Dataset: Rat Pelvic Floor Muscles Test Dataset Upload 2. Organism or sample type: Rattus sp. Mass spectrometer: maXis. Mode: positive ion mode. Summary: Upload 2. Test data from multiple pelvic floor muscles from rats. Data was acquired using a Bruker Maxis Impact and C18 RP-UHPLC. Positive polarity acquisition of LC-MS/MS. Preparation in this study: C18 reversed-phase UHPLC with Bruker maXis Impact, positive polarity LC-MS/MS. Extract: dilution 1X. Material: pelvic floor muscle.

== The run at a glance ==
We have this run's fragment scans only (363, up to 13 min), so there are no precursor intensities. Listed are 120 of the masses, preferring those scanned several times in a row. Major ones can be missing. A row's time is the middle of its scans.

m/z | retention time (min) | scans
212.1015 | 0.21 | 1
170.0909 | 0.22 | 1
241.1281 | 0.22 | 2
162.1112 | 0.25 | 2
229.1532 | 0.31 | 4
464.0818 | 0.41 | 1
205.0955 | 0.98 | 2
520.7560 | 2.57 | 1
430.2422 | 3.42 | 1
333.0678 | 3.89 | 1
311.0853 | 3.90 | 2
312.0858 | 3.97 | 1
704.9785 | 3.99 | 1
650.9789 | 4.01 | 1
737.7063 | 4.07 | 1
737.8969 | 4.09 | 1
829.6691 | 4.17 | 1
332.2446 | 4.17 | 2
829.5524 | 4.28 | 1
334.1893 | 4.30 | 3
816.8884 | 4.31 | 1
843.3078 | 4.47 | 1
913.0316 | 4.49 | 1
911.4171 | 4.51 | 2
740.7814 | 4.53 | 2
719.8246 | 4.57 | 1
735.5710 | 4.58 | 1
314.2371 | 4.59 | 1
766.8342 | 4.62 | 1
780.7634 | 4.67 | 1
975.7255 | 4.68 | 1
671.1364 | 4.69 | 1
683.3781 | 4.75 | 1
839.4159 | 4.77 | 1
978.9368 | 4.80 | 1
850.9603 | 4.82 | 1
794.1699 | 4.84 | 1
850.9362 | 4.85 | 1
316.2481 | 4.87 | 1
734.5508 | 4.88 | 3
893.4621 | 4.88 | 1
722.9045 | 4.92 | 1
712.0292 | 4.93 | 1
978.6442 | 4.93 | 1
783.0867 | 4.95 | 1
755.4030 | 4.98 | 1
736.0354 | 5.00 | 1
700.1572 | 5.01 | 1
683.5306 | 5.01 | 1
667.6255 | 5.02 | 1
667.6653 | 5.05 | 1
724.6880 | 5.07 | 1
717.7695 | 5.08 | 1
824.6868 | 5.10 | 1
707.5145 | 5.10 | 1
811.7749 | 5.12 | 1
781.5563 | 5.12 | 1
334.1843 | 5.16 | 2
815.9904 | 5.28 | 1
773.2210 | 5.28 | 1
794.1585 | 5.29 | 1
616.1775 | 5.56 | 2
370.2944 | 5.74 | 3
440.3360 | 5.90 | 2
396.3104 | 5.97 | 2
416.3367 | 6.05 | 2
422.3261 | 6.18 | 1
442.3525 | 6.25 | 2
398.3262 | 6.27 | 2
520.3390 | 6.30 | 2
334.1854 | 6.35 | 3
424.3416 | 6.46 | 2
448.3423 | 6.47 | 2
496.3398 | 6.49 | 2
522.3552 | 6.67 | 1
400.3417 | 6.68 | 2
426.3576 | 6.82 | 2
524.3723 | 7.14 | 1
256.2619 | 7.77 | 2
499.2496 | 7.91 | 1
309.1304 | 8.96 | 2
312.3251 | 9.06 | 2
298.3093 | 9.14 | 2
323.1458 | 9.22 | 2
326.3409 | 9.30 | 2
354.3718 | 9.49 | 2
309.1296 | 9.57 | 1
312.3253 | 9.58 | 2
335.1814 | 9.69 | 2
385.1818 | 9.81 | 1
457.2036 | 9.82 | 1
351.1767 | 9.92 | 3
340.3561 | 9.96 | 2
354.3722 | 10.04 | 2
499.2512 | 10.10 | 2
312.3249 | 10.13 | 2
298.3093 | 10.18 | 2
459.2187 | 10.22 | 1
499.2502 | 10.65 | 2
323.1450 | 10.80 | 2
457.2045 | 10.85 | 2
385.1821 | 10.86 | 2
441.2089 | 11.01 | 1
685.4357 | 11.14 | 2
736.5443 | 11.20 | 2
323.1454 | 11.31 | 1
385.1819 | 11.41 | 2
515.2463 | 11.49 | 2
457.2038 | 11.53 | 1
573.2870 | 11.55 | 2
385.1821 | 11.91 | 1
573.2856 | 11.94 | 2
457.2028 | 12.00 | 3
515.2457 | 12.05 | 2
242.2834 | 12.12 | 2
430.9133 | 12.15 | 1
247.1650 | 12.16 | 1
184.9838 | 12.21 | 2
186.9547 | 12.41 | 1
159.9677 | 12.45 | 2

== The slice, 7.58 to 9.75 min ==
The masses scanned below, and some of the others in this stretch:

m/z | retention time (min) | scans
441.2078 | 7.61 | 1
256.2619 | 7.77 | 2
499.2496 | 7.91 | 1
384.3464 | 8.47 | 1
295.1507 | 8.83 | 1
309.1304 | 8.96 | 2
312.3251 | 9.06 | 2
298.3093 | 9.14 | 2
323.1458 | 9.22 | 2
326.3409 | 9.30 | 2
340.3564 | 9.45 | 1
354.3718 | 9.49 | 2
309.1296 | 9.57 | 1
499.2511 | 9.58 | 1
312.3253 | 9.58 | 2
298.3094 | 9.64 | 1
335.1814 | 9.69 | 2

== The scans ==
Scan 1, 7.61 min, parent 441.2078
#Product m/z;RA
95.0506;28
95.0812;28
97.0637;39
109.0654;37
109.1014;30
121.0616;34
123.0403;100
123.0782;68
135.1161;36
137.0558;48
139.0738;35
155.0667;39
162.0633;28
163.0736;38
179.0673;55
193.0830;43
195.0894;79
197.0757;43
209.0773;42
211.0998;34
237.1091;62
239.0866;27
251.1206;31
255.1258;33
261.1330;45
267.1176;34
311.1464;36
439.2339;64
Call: Low-mass fragments fit 135.1161 C10H15+, 109.1014 C8H13+.

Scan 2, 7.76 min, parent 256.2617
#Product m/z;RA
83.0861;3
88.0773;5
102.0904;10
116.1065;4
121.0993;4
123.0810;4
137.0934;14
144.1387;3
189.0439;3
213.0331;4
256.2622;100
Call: Ion formula C16H34NO+; adduct and structure open. A better scan would help confirm this.

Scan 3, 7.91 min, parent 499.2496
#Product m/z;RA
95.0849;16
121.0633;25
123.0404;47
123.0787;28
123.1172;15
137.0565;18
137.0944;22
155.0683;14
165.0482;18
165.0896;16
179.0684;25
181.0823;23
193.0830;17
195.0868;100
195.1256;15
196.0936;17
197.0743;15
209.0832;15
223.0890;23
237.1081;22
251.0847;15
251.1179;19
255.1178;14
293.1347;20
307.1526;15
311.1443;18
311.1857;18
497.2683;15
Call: Low-mass fragments fit 95.0849 C7H11+.

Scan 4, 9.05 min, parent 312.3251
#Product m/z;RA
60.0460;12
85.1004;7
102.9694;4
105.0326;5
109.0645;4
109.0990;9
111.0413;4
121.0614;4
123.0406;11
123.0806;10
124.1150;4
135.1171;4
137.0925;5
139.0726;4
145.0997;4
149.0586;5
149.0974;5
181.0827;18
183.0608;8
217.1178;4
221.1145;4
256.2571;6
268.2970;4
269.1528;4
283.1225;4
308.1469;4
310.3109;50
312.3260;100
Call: Tentative composition C20H42NO+. This spectrum alone may not be enough to confirm it.

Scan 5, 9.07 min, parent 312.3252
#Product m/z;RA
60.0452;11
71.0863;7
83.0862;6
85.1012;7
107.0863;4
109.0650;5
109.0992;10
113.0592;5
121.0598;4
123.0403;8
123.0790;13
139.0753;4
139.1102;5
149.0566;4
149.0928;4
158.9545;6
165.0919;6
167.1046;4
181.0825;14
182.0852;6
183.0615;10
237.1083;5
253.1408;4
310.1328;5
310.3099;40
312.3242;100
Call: C20H42NO+; most likely C20H41NO as [M+H]+. No structure assigned.

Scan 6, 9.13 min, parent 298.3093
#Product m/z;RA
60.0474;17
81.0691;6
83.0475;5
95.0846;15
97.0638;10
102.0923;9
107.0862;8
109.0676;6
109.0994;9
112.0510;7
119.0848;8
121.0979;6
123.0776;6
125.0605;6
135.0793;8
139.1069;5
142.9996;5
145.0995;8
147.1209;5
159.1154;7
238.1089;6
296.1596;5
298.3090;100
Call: Tentative composition C19H40NO+. A better scan would help confirm this.

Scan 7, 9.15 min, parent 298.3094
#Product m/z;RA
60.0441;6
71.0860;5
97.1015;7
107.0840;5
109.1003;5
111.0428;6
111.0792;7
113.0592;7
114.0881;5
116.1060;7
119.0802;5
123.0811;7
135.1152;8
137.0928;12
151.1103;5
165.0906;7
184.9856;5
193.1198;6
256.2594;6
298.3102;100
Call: Tentative composition C19H40NO+. A better scan would help confirm this.

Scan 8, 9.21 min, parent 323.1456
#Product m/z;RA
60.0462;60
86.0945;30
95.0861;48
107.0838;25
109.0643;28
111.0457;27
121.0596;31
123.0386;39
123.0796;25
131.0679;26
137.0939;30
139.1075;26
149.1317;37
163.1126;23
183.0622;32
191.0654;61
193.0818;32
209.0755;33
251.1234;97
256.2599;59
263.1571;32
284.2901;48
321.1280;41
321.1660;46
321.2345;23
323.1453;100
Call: Low-mass fragments fit 149.1317 C11H17+, 95.0861 C7H11+, 86.0945 C5H12N+. Commonly read as 86.0945 (leucine or isoleucine immonium), though other structures fit.

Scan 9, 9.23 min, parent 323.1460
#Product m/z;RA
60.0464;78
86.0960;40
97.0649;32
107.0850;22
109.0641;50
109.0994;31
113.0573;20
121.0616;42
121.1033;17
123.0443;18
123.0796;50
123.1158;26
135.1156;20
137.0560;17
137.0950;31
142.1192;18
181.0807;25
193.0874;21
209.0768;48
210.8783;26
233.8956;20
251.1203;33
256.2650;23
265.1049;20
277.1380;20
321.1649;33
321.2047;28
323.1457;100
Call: Tentative composition C16H20N4NaO2+.
Peak formulas, by exact mass:
- m/z 86.0960 C5H12N+
- m/z 97.0649 C6H9O+
- m/z 107.0850 C8H11+
- m/z 109.0641 C7H9O+
- m/z 109.0994 C8H13+
- m/z 121.0616 C6H10NaO+
- m/z 123.0443 C7H7O2+
- m/z 123.0796 C8H11O+
- m/z 123.1158 C9H15+
- m/z 135.1156 C10H15+
- m/z 137.0560 C6H10NaO2+
- m/z 137.0950 C9H13O+
- m/z 209.0768 C10H10N4Na+
- m/z 277.1380 C15H18N4Na+ (loss of CH2O2)
- m/z 323.1457 precursor

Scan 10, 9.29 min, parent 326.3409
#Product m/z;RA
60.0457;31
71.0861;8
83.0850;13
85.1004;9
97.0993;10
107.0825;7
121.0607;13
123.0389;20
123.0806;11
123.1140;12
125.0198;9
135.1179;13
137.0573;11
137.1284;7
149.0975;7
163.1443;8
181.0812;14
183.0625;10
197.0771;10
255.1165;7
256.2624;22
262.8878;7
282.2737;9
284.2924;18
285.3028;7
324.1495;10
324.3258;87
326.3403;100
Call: Ion formula C21H44NO+; adduct and structure open. A better scan would help confirm this.

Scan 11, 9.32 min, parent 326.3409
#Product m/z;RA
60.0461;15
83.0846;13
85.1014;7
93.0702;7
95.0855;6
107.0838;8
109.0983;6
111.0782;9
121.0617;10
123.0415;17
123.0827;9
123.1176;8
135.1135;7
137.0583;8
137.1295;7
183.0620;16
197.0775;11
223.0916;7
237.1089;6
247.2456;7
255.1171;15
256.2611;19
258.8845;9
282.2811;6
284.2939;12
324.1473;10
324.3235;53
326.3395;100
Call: Ion formula C21H44NO+; adduct and structure open. A better scan would help confirm this.

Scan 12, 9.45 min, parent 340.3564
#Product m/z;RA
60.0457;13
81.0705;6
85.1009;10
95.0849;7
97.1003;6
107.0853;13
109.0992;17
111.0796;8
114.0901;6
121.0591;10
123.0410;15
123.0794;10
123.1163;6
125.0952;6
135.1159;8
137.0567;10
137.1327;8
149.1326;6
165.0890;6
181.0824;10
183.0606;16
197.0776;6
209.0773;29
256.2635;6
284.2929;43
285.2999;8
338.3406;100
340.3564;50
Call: C22H46NO+; most likely C22H45NO as [M+H]+. No structure assigned.

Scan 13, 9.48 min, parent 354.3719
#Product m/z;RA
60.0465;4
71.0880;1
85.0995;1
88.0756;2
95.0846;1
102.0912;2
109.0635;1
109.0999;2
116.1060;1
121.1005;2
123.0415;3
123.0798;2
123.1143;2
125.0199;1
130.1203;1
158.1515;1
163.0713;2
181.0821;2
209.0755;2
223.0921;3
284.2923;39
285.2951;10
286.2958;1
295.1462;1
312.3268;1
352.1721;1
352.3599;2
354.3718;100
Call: [M+H]+ of C23H47NO; a weak lead is amylamine-C18:0, CCCCCCCCCCCCCCCCCC(=O)NCCCCC or something close to it. A better scan would help confirm this.
Peak formulas, by exact mass:
- m/z 88.0756 C4H10NO+
- m/z 102.0912 C5H12NO+
- m/z 109.0999 C8H13+
- m/z 121.1005 C9H13+
- m/z 284.2923 C18H38NO+ (loss of C5H10)
- m/z 354.3718 precursor

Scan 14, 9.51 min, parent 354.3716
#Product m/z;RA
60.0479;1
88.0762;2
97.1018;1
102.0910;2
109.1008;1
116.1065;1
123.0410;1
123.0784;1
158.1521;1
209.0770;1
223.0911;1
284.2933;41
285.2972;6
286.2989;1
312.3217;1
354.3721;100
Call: C23H48NO+; most likely C23H47NO as [M+H]+. No structure assigned.
Peak formulas, by exact mass:
- m/z 88.0762 C4H10NO+
- m/z 102.0910 C5H12NO+
- m/z 284.2933 C18H38NO+ (loss of C5H10)
- m/z 354.3721 precursor

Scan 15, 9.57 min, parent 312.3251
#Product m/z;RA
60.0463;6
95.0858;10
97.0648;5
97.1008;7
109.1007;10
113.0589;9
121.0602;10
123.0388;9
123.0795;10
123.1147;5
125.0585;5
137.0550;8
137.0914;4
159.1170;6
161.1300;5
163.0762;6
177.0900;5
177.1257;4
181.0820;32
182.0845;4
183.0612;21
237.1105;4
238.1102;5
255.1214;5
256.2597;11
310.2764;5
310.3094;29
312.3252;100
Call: Tentative composition C20H42NO+. A better scan would help confirm this.

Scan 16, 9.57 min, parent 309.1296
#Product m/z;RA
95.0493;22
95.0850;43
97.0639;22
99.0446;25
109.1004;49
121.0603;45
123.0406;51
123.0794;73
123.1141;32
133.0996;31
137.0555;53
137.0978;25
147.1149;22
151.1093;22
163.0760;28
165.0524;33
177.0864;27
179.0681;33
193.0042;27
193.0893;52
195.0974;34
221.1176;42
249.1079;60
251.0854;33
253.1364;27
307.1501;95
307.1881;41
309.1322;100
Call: Mass differences fit C2H4O2 to 249.1079, C5H8O4 to 177.0864, C6H8O6 to 133.0996. Low-mass fragments fit 109.1004 C8H13+, 99.0446 C5H7O2+, 95.0850 C7H11+, 95.0493 C6H7O+.

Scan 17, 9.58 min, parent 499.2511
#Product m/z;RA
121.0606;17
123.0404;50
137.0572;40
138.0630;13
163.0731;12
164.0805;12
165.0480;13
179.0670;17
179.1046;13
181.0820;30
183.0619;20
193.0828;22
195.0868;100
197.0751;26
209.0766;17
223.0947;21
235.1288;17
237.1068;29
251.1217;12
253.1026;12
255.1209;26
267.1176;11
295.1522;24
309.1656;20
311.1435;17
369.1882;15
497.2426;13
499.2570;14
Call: Tentative composition C23H40NaO10+.
Peak formulas, by exact mass:
- m/z 121.0606 C6H10NaO+
- m/z 123.0404 C5H8NaO2+
- m/z 137.0572 C6H10NaO2+
- m/z 163.0731 C10H11O2+
- m/z 179.0670 C8H12NaO3+
- m/z 179.1046 C11H15O2+
- m/z 181.0820 C8H14NaO3+
- m/z 183.0619 C7H12NaO4+
- m/z 209.0766 C9H14NaO4+
- m/z 223.0947 C12H15O4+
- m/z 235.1288 C12H20NaO3+
- m/z 237.1068 C11H18NaO4+
- m/z 251.1217 C12H20NaO4+
- m/z 253.1026 C11H18NaO5+
- m/z 255.1209 C13H19O5+
- m/z 267.1176 C12H20NaO5+
- m/z 295.1522 C16H23O5+
- m/z 311.1435 C14H24NaO6+

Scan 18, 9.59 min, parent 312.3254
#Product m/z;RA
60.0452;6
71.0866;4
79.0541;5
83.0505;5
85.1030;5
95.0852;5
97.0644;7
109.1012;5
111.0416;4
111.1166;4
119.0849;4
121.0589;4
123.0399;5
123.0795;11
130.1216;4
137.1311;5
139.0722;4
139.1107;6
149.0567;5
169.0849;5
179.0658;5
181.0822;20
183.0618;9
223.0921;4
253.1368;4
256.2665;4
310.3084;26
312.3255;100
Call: C20H42NO+; most likely C20H41NO as [M+H]+. No structure assigned.

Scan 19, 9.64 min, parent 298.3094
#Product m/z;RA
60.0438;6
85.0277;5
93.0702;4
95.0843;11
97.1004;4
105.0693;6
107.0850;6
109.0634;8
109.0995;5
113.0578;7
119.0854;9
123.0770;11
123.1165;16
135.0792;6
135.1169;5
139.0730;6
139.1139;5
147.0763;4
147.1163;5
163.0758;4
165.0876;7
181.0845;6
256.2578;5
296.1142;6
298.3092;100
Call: Tentative composition C19H40NO+. A better scan would help confirm this.

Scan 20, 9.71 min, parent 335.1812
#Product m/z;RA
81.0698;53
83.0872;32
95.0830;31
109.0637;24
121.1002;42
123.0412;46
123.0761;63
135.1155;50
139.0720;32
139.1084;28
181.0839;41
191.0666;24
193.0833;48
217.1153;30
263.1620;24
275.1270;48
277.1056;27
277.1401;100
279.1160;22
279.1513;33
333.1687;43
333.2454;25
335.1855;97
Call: Low-mass fragments fit 135.1155 C10H15+, 121.1002 C9H13+, 81.0698 C6H9+.

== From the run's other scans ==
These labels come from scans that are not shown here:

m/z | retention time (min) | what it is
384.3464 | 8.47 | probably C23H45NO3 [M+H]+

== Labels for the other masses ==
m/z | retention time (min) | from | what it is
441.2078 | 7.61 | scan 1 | unknown
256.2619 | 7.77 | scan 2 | probably C16H34NO+
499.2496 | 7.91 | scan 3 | unknown
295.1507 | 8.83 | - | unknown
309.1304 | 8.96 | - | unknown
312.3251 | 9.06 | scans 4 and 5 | probably C20H41NO [M+H]+
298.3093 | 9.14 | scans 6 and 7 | tentatively C19H40NO+
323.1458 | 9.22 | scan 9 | tentatively C16H20N4NaO2+
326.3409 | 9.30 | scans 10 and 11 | probably C21H44NO+
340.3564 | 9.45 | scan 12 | probably C22H45NO [M+H]+
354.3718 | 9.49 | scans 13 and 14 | tentatively amylamine-C18:0 or an isomer, C23H47NO [M+H]+
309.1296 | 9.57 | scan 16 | unknown
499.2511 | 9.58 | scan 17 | tentatively C23H40NaO10+
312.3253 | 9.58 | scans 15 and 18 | probably C20H41NO [M+H]+
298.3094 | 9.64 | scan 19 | tentatively C19H40NO+
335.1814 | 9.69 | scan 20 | unknown